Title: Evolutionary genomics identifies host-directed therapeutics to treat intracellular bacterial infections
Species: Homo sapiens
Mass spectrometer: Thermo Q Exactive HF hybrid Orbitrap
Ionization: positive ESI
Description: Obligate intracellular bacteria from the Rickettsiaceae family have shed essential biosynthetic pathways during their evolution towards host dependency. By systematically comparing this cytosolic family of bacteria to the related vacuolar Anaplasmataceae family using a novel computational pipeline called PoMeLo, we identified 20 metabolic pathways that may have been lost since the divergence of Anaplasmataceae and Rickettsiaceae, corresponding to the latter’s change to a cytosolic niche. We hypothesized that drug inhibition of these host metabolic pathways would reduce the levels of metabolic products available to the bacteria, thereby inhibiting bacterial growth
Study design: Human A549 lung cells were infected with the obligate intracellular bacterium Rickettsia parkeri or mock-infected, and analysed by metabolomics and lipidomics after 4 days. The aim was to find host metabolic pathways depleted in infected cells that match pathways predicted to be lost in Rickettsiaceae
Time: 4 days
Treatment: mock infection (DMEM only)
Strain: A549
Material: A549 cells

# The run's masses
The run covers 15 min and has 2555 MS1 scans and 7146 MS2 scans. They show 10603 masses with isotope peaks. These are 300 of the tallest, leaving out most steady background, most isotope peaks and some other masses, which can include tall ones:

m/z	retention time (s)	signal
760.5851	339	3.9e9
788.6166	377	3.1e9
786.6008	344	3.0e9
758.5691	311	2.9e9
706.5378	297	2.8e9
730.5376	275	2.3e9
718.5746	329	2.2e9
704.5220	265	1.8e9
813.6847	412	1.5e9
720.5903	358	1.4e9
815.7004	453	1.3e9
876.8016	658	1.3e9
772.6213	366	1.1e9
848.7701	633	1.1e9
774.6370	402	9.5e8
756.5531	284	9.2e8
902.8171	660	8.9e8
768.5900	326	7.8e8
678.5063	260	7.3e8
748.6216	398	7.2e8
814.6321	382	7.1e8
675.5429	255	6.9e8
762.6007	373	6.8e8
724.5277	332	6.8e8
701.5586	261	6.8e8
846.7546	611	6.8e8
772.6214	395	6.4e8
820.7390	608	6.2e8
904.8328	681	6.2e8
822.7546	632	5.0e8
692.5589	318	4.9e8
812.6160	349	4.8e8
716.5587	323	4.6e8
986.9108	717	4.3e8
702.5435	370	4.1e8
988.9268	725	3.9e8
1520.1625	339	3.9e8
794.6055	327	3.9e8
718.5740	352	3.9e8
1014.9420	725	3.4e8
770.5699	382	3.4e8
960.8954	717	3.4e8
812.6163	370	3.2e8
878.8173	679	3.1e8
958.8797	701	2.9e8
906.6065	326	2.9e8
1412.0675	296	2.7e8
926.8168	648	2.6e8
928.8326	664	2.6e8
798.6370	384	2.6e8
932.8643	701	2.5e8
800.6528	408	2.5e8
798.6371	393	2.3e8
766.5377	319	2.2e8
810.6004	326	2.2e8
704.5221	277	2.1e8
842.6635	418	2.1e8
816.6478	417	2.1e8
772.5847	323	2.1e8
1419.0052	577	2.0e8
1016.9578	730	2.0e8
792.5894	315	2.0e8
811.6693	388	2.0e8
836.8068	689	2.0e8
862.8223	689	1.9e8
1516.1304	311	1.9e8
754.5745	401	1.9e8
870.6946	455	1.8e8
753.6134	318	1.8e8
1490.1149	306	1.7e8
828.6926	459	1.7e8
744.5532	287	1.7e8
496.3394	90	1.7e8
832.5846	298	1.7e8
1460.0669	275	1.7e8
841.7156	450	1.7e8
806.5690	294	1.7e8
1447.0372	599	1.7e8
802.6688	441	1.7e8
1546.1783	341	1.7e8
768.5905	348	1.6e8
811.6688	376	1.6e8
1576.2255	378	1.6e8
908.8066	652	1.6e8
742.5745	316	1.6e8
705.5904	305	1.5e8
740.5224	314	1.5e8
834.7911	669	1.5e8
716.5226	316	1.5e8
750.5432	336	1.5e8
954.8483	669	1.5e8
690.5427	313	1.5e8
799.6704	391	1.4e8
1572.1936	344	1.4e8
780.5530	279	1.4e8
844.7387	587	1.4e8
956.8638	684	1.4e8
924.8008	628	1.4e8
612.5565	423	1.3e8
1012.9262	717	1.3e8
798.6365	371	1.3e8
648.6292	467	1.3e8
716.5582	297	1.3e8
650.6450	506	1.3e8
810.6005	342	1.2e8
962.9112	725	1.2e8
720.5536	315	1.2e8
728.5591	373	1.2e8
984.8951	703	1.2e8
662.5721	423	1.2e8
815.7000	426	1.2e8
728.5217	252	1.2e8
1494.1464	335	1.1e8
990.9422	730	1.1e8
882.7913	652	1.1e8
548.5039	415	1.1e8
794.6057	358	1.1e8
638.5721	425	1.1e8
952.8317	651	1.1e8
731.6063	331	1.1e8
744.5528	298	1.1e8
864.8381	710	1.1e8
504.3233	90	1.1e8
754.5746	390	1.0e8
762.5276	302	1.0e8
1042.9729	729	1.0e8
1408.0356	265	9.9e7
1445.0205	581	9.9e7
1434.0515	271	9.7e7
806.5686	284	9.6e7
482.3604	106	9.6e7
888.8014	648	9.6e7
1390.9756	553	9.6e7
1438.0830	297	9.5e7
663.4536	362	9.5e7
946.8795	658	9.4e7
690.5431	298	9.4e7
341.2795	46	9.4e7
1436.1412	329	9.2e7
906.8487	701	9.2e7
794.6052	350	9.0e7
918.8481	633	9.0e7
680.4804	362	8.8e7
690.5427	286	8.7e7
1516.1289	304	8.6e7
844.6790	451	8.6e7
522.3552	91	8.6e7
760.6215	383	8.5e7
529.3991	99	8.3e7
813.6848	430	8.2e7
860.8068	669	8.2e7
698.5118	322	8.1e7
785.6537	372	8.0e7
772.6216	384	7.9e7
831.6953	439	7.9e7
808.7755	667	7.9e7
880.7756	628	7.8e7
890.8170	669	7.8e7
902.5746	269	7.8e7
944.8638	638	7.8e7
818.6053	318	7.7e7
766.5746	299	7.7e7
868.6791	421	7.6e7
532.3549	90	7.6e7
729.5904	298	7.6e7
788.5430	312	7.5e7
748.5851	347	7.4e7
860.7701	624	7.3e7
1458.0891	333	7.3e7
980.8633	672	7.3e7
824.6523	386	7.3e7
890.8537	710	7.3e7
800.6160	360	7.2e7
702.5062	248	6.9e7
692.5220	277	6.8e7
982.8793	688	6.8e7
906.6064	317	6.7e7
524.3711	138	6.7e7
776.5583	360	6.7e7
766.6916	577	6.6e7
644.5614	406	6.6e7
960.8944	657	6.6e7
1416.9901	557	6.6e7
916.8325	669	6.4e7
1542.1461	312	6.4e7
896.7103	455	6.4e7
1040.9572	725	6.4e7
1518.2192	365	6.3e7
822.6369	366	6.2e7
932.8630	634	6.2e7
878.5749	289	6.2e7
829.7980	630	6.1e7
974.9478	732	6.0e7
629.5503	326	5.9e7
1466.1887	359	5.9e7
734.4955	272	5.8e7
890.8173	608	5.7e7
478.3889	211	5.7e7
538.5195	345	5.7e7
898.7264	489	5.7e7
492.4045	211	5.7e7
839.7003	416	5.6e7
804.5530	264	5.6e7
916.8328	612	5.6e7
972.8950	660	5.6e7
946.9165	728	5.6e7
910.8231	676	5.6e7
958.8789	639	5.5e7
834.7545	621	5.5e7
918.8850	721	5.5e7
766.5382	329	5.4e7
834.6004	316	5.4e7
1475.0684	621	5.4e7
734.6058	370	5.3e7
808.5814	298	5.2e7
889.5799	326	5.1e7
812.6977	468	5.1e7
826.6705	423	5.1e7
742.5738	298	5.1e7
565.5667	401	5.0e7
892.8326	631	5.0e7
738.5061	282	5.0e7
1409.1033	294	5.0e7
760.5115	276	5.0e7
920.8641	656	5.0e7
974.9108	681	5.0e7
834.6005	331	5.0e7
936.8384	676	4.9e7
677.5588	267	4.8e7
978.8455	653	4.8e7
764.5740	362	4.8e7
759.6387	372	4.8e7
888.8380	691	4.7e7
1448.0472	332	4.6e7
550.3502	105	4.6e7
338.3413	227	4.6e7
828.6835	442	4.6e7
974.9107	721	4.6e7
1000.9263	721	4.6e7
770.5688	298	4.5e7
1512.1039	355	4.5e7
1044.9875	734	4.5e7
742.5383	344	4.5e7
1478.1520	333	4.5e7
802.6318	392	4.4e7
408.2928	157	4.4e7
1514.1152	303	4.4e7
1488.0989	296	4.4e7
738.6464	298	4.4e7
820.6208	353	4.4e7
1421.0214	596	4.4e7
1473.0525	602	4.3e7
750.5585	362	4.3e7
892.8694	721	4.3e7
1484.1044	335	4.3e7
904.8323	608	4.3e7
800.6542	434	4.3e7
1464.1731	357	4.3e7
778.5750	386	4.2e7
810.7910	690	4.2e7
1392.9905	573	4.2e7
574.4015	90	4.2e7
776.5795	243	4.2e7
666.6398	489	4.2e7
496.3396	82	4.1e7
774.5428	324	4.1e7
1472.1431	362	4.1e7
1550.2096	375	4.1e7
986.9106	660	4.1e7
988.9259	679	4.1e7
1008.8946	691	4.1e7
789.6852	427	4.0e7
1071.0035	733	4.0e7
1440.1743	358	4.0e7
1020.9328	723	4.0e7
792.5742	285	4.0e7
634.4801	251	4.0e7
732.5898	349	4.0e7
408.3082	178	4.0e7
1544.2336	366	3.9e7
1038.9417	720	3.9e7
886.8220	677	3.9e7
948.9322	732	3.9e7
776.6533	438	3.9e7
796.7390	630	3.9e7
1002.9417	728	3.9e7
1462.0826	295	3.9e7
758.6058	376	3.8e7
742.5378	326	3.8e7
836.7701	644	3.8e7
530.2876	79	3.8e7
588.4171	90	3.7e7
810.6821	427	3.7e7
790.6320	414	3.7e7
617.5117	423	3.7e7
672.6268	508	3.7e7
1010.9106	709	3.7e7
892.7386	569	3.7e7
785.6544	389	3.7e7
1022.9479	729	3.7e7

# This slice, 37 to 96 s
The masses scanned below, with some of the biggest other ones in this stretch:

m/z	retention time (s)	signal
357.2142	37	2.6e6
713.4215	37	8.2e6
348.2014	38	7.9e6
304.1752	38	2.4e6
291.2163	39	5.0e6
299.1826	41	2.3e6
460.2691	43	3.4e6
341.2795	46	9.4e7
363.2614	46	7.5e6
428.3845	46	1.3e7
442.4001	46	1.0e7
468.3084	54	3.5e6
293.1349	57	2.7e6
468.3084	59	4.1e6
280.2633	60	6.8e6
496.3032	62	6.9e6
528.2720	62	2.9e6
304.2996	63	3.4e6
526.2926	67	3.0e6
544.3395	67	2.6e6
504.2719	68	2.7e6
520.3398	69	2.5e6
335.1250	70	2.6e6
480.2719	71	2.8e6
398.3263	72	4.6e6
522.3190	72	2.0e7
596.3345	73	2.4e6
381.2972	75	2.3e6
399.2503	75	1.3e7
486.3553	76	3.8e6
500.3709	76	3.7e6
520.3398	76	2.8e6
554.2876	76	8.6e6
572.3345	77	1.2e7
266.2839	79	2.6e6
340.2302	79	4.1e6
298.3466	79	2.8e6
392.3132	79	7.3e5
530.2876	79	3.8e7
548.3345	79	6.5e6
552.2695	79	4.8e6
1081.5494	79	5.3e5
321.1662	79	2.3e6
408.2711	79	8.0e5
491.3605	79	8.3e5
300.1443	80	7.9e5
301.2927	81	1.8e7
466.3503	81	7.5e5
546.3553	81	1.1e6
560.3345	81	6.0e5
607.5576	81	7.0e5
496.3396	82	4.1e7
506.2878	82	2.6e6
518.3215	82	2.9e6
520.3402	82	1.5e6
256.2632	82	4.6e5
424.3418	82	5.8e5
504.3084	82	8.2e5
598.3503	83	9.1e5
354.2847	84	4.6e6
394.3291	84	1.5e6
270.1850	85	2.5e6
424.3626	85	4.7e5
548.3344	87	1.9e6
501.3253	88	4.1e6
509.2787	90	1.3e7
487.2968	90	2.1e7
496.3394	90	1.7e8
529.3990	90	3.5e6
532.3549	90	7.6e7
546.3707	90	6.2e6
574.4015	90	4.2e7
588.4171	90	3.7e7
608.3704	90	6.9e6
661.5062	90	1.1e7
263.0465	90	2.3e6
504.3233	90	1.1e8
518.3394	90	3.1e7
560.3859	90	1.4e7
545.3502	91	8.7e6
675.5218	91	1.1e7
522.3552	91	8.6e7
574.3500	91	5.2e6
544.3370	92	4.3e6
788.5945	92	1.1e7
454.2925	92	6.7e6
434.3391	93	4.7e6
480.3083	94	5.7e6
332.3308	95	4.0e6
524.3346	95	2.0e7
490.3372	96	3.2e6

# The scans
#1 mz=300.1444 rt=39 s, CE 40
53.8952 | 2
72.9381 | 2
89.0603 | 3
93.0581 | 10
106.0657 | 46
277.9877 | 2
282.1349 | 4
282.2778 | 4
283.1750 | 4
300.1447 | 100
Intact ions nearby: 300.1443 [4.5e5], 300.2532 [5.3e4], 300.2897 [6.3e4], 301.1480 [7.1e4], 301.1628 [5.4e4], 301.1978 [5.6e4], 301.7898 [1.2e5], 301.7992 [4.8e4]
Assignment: Formula C14H21NO6 ([M+H]+), rings plus double bonds: 5. No structure assigned.
Peak assignments: 300.1447 C14H22NO6+ (precursor) | 282.1349 C14H20NO5+ loss of H2O | 106.0657 C7H8N+ | 93.0581 C6H7N+• | 89.0603 C4H9O2+

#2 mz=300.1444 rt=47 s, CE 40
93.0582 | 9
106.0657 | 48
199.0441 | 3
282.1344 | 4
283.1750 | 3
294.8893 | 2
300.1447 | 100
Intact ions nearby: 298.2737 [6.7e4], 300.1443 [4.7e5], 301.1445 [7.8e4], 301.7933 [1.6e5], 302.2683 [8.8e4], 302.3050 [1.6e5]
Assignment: Formula C14H21NO6 ([M+H]+), rings plus double bonds: 5. No structure assigned.
Peak assignments: 300.1447 C14H22NO6+ (precursor) | 282.1344 C14H20NO5+ loss of H2O | 106.0657 C7H8N+ | 93.0582 C6H7N+•

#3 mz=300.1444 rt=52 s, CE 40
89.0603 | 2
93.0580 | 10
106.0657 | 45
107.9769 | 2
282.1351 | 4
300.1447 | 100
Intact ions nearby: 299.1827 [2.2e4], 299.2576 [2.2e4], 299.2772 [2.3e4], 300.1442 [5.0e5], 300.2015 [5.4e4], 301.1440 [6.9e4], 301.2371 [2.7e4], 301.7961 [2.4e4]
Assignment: Best formula C14H21NO6 as [M+H]+; not identified further.
Peak assignments: 300.1447 C14H22NO6+ (precursor) | 282.1351 C14H20NO5+ loss of H2O | 106.0657 C7H8N+ | 93.0580 C6H7N+• | 89.0603 C4H9O2+

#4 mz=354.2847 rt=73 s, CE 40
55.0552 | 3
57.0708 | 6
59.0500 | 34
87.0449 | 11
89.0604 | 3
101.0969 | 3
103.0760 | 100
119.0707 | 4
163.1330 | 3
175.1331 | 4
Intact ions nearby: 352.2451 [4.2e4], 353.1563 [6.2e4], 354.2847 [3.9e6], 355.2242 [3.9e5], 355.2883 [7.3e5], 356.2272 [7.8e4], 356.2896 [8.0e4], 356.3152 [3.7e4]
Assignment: C17H40NO6+; most likely C17H36O6 as [M+NH4]+. No structure assigned. Likely class: Organooxygen compounds.
Possible structures for C17H36O6 [M+NH4]+ (probability): CCCCOCCOCCOCOCCOCCOCCCC, p=0.38 | other, p=0.62
Peak assignments: 103.0760 C5H11O2+ | 87.0449 C4H7O2+ | 59.0500 C3H7O+ | 57.0708 C4H9+

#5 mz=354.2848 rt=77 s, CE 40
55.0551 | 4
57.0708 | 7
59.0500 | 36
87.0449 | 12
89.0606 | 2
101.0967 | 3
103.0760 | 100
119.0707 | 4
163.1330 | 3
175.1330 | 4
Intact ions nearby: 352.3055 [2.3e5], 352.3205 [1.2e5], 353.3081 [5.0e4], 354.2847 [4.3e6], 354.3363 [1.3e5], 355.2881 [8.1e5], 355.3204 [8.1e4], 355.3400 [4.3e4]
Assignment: C17H40NO6+; most likely C17H36O6 as [M+NH4]+. No structure assigned. Likely class: Organooxygen compounds.
Possible structures for C17H36O6 [M+NH4]+ (probability): CCCCOCCOCCOCOCCOCCOCCCC, p=0.38 | other, p=0.62
Peak assignments: 175.1330 C9H19O3+ | 119.0707 C5H11O3+ | 103.0760 C5H11O2+ | 87.0449 C4H7O2+ | 59.0500 C3H7O+ | 57.0708 C4H9+

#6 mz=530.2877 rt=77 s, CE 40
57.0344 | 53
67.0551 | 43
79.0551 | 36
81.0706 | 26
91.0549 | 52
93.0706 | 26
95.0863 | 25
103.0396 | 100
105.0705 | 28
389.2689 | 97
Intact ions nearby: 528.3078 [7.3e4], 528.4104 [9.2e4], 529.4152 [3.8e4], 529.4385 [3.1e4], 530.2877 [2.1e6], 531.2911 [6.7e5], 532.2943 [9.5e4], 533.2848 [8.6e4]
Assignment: Ion formula C26H45NO8P+; adduct and structure open.
Peak assignments: 105.0705 C8H9+ | 103.0396 C4H7O3+ | 95.0863 C7H11+ | 93.0706 C7H9+ | 91.0549 C7H7+ | 81.0706 C6H9+ | 79.0551 C6H7+ | 67.0551 C5H7+ | 57.0344 C3H5O+

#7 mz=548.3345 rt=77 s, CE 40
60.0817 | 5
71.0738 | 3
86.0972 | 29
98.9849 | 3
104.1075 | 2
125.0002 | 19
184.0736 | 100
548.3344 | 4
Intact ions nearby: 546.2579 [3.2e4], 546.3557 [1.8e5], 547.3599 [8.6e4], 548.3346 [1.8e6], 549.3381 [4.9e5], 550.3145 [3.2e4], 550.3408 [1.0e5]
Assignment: Ion formula C27H51NO8P+; adduct and structure open.
Peak assignments: 548.3344 C27H51NO8P+ (precursor) | 184.0736 C5H15NO4P+ | 125.0002 C2H6O4P+ | 86.0972 C5H12N+ | 60.0817 C3H10N+

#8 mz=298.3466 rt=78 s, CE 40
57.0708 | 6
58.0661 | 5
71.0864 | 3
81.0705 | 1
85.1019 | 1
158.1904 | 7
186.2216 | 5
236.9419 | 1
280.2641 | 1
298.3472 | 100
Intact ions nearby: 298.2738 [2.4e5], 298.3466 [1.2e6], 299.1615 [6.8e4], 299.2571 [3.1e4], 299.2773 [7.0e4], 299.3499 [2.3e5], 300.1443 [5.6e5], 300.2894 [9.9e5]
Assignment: Ion formula C20H44N+; adduct and structure open.
Peak assignments: 298.3472 C20H44N+ (precursor) | 158.1904 C10H24N+ | 85.1019 C6H13+ | 71.0864 C5H11+ | 58.0661 C3H8N+ | 57.0708 C4H9+

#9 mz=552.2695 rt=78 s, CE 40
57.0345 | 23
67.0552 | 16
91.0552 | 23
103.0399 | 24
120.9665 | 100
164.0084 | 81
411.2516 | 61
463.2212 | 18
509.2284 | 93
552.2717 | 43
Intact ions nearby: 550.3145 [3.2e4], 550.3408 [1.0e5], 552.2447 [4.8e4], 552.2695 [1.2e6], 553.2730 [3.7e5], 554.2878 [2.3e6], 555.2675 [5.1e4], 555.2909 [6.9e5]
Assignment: Comes out with scan 6, and together they fit one molecule, C26H44NO8P, as [M+H]+ there and [M+Na]+ here. So this ion is probably C26H44NNaO8P+.
Peak assignments: 552.2717 C26H44NNaO8P+ (precursor) | 411.2516 C24H36NaO4+ | 164.0084 C2H8NNaO4P+ | 103.0399 C4H7O3+ | 91.0552 C7H7+ | 67.0552 C5H7+ | 57.0345 C3H5O+

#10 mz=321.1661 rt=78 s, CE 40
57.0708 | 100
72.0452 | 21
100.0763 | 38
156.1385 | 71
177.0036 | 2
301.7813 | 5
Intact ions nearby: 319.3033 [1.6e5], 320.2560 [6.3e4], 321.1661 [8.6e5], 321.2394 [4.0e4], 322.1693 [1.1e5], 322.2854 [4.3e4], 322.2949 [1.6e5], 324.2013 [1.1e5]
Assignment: By mass alone: 100.0763 C5H10NO+, 72.0452 C3H6NO+, 57.0708 C4H9+.

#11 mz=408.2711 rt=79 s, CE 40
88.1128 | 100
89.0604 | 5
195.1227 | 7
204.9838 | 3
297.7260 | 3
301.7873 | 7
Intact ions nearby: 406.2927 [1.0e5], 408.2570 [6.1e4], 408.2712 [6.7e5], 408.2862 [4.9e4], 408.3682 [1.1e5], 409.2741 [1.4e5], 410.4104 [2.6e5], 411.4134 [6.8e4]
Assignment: By mass alone: 89.0604 C4H9O2+, 88.1128 C5H14N+.

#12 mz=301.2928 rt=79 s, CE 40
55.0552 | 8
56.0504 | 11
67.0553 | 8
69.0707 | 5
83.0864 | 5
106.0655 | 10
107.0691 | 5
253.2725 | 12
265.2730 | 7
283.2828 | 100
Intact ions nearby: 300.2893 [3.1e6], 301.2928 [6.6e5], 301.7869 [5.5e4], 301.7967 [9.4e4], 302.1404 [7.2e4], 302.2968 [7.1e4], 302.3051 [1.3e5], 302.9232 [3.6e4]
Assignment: Ion formula C18H38NO2+; adduct and structure open. The selected precursor is its M+1 isotope peak.

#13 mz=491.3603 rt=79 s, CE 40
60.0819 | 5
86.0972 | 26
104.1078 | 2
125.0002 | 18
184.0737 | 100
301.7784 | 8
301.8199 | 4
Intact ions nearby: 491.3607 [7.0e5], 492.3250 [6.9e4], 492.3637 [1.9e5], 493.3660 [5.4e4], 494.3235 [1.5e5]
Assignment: C25H52N2O5P+; most likely C25H51N2O5P as [M+H]+. No structure assigned.
Peak assignments: 184.0737 C5H15NO4P+ | 125.0002 C2H6O4P+ | 86.0972 C5H12N+ | 60.0819 C3H10N+

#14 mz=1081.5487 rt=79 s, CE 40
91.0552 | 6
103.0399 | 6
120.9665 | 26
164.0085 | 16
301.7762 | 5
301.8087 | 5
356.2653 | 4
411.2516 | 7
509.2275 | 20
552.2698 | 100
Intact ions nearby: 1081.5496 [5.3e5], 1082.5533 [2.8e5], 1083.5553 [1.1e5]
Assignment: Elutes with scan 6, and the two masses fit one molecule, C26H44NO8P, as [M+H]+ there and [2M+Na]+ here. The ion is then C52H88N2NaO16P2+.

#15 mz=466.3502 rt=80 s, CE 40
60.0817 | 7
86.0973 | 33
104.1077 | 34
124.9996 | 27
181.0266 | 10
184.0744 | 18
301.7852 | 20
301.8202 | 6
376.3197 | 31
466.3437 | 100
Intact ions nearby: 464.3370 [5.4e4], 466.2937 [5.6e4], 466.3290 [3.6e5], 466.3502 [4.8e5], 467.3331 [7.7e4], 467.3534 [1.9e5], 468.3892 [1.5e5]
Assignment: By mass alone: 104.1077 C5H14NO+, 86.0973 C5H12N+, 60.0817 C3H10N+. Ranked ion formulas (unconfirmed): C25H49NNaO5+, score 0.11.

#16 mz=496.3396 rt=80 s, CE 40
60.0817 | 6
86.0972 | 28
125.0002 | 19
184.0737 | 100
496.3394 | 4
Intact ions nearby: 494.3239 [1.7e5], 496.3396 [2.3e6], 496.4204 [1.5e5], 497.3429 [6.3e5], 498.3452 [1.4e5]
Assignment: Ion formula C24H51NO7P+; adduct and structure open. Likely class: Glycerophospholipids.
Peak assignments: 496.3394 C24H51NO7P+ (precursor) | 184.0737 C5H15NO4P+ | 125.0002 C2H6O4P+ | 86.0972 C5H12N+ | 60.0817 C3H10N+

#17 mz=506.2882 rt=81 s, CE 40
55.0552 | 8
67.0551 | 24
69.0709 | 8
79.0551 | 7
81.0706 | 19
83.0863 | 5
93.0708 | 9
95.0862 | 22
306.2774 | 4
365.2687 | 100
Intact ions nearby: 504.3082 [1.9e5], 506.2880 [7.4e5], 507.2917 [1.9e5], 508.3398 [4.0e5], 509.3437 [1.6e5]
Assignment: Ion formula probably C24H45NO8P+.

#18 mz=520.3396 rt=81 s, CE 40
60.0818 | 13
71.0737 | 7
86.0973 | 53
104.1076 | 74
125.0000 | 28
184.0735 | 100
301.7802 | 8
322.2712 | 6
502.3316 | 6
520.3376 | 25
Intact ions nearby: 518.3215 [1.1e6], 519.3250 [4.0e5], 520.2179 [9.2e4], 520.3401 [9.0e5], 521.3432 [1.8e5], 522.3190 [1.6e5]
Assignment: Level 3: LPC 18:2 | C26H50NO7P | [M+H]+.
Peak assignments: 520.3376 C26H51NO7P+ (precursor) | 502.3316 C26H49NO6P+ loss of H2O | 184.0735 C5H15NO4P+ | 125.0000 C2H6O4P+ | 104.1076 C5H14NO+ | 86.0973 C5H12N+ | 60.0818 C3H10N+

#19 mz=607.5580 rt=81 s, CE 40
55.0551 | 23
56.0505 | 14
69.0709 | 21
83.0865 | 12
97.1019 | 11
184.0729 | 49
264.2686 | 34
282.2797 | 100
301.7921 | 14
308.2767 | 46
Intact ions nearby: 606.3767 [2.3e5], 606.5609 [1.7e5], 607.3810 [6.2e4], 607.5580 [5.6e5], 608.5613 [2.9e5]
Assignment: By mass alone: 97.1019 C7H13+, 83.0865 C6H11+, 69.0709 C5H9+, 55.0551 C4H7+.

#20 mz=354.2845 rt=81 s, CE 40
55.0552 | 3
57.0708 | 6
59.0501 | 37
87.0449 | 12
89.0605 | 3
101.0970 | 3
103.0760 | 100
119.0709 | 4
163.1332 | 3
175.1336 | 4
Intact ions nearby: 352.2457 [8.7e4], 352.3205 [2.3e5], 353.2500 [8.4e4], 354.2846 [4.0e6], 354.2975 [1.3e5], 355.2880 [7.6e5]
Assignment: C17H40NO6+; most likely C17H36O6 as [M+NH4]+. No structure assigned. Likely class: Organooxygen compounds.
Possible structures for C17H36O6 [M+NH4]+ (probability): CCCCOCCOCCOCOCCOCCOCCCC, p=0.38 | other, p=0.62
Peak assignments: 175.1336 C9H19O3+ | 119.0709 C5H11O3+ | 103.0760 C5H11O2+ | 87.0449 C4H7O2+ | 59.0501 C3H7O+ | 57.0708 C4H9+

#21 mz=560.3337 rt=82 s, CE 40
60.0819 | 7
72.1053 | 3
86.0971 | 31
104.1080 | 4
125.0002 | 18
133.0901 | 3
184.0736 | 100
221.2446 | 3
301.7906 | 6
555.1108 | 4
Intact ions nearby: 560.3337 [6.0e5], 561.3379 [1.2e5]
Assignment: C28H51NO8P+; most likely C28H50NO8P as [M+H]+. No structure assigned. Likely class: Glycerophospholipids.
Peak assignments: 184.0736 C5H15NO4P+ | 125.0002 C2H6O4P+ | 86.0971 C5H12N+ | 60.0819 C3H10N+

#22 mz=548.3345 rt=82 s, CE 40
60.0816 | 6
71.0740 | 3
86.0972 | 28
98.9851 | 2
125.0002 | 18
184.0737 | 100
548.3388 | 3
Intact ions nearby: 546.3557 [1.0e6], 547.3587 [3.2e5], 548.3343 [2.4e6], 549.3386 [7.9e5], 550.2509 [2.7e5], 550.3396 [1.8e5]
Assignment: Ion formula C27H51NO8P+; adduct and structure open.
Peak assignments: 548.3388 C27H51NO8P+ (precursor) | 184.0737 C5H15NO4P+ | 125.0002 C2H6O4P+ | 86.0972 C5H12N+ | 60.0816 C3H10N+

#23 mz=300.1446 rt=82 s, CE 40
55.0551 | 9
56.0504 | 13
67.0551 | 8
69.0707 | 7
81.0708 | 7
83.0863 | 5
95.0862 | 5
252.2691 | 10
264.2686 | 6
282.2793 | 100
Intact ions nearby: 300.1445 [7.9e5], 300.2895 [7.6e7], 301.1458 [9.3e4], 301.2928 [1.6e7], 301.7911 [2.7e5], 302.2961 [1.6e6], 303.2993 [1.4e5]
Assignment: By mass alone: 81.0708 C6H9+, 69.0707 C5H9+, 67.0551 C5H7+, 56.0504 C3H6N+, 55.0551 C4H7+. The spectrum may be mixed.

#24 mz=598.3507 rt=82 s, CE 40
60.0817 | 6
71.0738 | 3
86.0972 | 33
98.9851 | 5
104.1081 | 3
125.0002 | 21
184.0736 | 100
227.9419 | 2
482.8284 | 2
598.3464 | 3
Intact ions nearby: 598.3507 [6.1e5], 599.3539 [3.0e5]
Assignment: Ion formula probably C31H53NO8P+. Likely class: Glycerophospholipids.
Peak assignments: 184.0736 C5H15NO4P+ | 125.0002 C2H6O4P+ | 98.9851 H4O4P+ | 86.0972 C5H12N+ | 60.0817 C3H10N+

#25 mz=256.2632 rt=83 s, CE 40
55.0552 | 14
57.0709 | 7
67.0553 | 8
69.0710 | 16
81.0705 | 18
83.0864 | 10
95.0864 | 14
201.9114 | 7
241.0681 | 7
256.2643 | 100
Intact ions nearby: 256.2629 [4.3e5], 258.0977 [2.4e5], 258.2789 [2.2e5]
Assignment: Ion formula C16H34NO+; adduct and structure open.
Peak assignments: 256.2643 C16H34NO+ (precursor) | 95.0864 C7H11+ | 83.0864 C6H11+ | 81.0705 C6H9+ | 69.0710 C5H9+ | 67.0553 C5H7+ | 57.0709 C4H9+ | 55.0552 C4H7+

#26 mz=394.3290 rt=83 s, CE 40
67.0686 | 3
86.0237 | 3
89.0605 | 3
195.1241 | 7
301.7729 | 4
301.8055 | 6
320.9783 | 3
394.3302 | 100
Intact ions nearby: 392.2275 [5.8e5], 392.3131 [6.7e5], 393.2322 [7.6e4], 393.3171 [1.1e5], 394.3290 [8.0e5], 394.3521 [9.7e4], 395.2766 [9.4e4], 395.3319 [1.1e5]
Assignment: Ion formula C22H45NNaO3+; adduct and structure open. This ion alone may not settle the call.

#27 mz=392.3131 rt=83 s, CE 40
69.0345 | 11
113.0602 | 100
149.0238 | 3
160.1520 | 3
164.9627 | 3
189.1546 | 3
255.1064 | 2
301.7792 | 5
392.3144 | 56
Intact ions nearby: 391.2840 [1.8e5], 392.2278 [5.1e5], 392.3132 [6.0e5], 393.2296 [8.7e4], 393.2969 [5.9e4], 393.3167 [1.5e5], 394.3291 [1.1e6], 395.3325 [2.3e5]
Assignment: Ion formula C22H43NNaO3+; adduct and structure open. This ion alone may not settle the call.
Peak assignments: 392.3144 C22H43NNaO3+ (precursor) | 113.0602 C6H9O2+ | 69.0345 C4H5O+

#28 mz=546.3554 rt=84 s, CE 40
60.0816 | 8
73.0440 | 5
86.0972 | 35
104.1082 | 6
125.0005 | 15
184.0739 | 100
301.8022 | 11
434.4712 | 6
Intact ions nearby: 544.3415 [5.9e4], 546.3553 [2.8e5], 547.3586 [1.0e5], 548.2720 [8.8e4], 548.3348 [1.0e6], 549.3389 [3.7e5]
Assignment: lysophosphatidylcholine; LPC 20:3; C28H52NO7P; [M+H]+.
Peak assignments: 184.0739 C5H15NO4P+ | 125.0005 C2H6O4P+ | 104.1082 C5H14NO+ | 86.0972 C5H12N+ | 60.0816 C3H10N+

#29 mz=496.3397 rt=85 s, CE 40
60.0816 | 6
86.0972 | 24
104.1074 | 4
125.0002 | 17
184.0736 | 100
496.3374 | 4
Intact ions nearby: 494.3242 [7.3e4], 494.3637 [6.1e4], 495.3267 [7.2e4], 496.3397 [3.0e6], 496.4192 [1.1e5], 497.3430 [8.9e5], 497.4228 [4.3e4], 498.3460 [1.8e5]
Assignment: Lipid: LPC 16:0 (C24H50NO7P, [M+H]+). Branching and the place of the chain on the backbone are not determined.
Peak assignments: 496.3374 C24H51NO7P+ (precursor) | 184.0736 C5H15NO4P+ | 125.0002 C2H6O4P+ | 104.1074 C5H14NO+ | 86.0972 C5H12N+ | 60.0816 C3H10N+

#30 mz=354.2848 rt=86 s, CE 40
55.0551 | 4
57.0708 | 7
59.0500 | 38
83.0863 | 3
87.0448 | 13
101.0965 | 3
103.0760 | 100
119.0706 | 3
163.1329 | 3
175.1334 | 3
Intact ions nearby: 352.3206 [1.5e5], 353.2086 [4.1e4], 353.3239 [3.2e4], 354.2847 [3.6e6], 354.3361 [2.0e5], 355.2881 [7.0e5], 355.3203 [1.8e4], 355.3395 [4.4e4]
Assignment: C17H40NO6+; most likely C17H36O6 as [M+NH4]+. No structure assigned. Likely class: Organooxygen compounds.
Possible structures for C17H36O6 [M+NH4]+ (probability): CCCCOCCOCCOCOCCOCCOCCCC, p=0.38 | other, p=0.62
Peak assignments: 103.0760 C5H11O2+ | 87.0448 C4H7O2+ | 59.0500 C3H7O+ | 57.0708 C4H9+

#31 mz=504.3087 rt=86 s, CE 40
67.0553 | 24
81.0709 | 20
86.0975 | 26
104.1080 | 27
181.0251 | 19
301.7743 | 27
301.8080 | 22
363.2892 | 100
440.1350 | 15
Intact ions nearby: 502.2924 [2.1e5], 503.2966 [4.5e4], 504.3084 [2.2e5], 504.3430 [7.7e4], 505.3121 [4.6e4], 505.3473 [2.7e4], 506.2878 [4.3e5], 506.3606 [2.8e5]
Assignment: lysophosphatidylethanolamine; LPE 20:3; C25H46NO7P; [M+H]+. Double-bond position and branching are not determined.
Peak assignments: 81.0709 C6H9+ | 67.0553 C5H7+

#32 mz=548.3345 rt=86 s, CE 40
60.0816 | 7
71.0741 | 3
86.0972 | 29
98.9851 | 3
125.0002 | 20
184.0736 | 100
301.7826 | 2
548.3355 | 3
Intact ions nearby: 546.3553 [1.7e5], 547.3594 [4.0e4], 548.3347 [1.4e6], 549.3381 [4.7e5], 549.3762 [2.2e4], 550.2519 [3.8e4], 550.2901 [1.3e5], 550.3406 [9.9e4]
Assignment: Ion formula C27H51NO8P+; adduct and structure open.
Peak assignments: 548.3355 C27H51NO8P+ (precursor) | 184.0736 C5H15NO4P+ | 125.0002 C2H6O4P+ | 86.0972 C5H12N+ | 60.0816 C3H10N+

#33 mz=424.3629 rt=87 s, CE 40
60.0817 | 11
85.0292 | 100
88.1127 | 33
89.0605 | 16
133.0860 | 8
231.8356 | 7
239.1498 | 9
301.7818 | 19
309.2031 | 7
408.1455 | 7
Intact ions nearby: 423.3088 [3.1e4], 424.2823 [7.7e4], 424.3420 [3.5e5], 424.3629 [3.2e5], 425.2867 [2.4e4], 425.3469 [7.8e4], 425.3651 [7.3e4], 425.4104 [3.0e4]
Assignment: Ion formula C22H50NO6+; adduct and structure open. Likely class: Organooxygen compounds.
Peak assignments: 239.1498 C10H23O6+ | 85.0292 C4H5O2+

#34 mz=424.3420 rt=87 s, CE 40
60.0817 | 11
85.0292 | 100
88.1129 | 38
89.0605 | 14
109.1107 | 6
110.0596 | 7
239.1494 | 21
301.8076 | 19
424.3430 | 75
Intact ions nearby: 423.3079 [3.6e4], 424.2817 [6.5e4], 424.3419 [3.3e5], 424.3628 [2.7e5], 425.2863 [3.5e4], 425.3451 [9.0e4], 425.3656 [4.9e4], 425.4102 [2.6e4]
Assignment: Ion formula C25H46NO4+; adduct and structure open. Likely class: Fatty Acyls.
Peak assignments: 424.3430 C25H46NO4+ (precursor) | 88.1129 C5H14N+ | 85.0292 C4H5O2+ | 60.0817 C3H10N+

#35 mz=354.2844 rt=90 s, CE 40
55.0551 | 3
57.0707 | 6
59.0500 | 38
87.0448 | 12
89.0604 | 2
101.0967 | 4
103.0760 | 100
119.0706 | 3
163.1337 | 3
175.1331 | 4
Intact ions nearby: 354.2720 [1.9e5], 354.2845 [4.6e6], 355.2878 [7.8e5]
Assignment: C17H40NO6+; most likely C17H36O6 as [M+NH4]+. No structure assigned. Likely class: Organooxygen compounds.
Possible structures for C17H36O6 [M+NH4]+ (probability): CCCCOCCOCCOCOCCOCCOCCCC, p=0.38 | other, p=0.62
Peak assignments: 175.1331 C9H19O3+ | 103.0760 C5H11O2+ | 87.0448 C4H7O2+ | 59.0500 C3H7O+ | 57.0707 C4H9+

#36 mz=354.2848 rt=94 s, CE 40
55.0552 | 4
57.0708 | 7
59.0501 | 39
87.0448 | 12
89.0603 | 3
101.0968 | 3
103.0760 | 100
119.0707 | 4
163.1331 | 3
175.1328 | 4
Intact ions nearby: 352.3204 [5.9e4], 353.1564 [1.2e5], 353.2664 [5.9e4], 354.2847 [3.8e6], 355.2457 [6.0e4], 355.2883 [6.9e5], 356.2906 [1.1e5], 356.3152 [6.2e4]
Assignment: C17H40NO6+; most likely C17H36O6 as [M+NH4]+. No structure assigned. Likely class: Organooxygen compounds.
Possible structures for C17H36O6 [M+NH4]+ (probability): CCCCOCCOCCOCOCCOCCOCCCC, p=0.38 | other, p=0.62
Peak assignments: 103.0760 C5H11O2+ | 87.0448 C4H7O2+ | 59.0501 C3H7O+ | 57.0708 C4H9+

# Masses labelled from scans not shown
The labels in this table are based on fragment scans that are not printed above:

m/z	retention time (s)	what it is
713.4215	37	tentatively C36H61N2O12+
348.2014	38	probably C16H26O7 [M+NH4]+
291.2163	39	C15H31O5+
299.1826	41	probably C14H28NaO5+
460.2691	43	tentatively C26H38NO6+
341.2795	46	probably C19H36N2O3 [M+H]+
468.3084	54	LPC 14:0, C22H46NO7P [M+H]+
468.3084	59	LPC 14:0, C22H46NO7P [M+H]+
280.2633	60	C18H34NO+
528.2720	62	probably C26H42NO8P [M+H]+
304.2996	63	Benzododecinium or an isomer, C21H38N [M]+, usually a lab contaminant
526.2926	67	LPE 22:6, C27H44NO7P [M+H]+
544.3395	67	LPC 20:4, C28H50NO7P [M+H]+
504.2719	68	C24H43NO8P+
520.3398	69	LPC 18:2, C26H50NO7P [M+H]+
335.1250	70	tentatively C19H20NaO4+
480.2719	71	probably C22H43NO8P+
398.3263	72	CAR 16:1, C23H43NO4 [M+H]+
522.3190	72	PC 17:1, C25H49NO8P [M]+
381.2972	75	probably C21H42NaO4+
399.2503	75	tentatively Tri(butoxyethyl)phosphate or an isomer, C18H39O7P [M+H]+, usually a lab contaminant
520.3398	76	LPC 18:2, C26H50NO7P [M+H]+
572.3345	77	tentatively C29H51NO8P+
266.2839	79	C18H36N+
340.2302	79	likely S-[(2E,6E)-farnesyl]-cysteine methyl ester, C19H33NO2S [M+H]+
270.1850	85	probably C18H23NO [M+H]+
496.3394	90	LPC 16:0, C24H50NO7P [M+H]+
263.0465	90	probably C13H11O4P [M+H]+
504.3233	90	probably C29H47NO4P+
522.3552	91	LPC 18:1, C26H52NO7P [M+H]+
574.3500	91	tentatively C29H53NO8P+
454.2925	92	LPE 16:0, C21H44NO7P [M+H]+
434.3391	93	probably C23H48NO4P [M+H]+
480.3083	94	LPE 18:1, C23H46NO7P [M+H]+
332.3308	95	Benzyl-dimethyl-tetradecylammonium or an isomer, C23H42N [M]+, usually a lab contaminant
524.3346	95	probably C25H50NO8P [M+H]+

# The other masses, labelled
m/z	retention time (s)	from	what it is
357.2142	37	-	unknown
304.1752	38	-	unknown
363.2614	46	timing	probably [M+Na]+ of the molecule that gives 341.2795 (C19H36N2O3)
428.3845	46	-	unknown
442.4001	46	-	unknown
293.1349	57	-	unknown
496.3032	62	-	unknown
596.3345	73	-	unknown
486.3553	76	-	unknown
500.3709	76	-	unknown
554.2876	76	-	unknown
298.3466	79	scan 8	C20H44N+
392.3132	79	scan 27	probably C22H43NNaO3+
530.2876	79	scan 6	C26H45NO8P+, which with 552.2695 and 1081.5494 fits [M+H]+ of C26H44NO8P
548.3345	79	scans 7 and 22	C27H51NO8P+
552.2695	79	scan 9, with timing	probably [M+Na]+ of the molecule that gives 530.2876 (C26H44NO8P)
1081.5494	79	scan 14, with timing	probably [2M+Na]+ of the molecule that gives 530.2876 (C26H44NO8P)
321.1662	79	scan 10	unknown
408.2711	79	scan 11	unknown
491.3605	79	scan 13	probably C25H51N2O5P [M+H]+
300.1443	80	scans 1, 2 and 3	probably C14H21NO6 [M+H]+
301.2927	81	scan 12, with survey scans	probably an isotope peak of 300.2894
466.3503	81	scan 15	unknown
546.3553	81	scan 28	LPC 20:3, C28H52NO7P [M+H]+
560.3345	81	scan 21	probably C28H50NO8P [M+H]+
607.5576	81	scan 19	unknown
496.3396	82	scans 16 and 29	LPC 16:0, C24H50NO7P [M+H]+
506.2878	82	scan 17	tentatively C24H45NO8P+
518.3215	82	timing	probably [M+Na]+ of the molecule that gives 496.3396 (LPC 16:0)
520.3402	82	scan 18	LPC 18:2, C26H50NO7P [M+H]+
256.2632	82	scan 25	C16H34NO+
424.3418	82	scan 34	C25H46NO4+
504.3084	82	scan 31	LPE 20:3, C25H46NO7P [M+H]+
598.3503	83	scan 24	tentatively C31H53NO8P+
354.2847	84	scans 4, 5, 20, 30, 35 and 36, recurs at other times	probably C17H36O6 [M+NH4]+ (perhaps background, or a peak's tail)
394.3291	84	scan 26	probably C22H45NNaO3+
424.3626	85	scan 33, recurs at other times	C22H50NO6+ (perhaps background, or a peak's tail)
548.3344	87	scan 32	C27H51NO8P+
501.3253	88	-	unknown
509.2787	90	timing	probably [M+Na]+ of the molecule that gives 504.3233 (C29H43O4P)
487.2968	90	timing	probably [M+H]+ of the molecule that gives 504.3233 (C29H43O4P)
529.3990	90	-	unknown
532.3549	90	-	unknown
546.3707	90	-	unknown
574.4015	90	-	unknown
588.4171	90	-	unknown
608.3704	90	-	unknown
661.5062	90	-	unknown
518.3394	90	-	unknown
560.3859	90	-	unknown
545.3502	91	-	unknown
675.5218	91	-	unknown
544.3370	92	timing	probably [M+Na]+ of the molecule that gives 522.3552 (LPC 18:1)
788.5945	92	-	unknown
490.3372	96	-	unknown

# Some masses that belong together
- At 46 s, 2 masses probably come from one molecule, C19H36N2O3: 341.2795 [M+H]+ and 363.2614 [M+Na]+.
- At 79 s, 3 masses probably come from one molecule, C26H44NO8P: 530.2876 [M+H]+, 552.2695 [M+Na]+ and 1081.5494 [2M+Na]+.
- At 82 s, 2 masses probably come from one molecule, LPC 16:0 (C24H50NO7P): 496.3396 [M+H]+ and 518.3215 [M+Na]+.
- At 90 s, 3 masses probably come from one molecule, C29H43O4P: 504.3233 [M+NH4]+, 487.2968 [M+H]+ and 509.2787 [M+Na]+.
- At 91 s, 2 masses probably come from one molecule, LPC 18:1 (C26H52NO7P): 522.3552 [M+H]+ and 544.3370 [M+Na]+.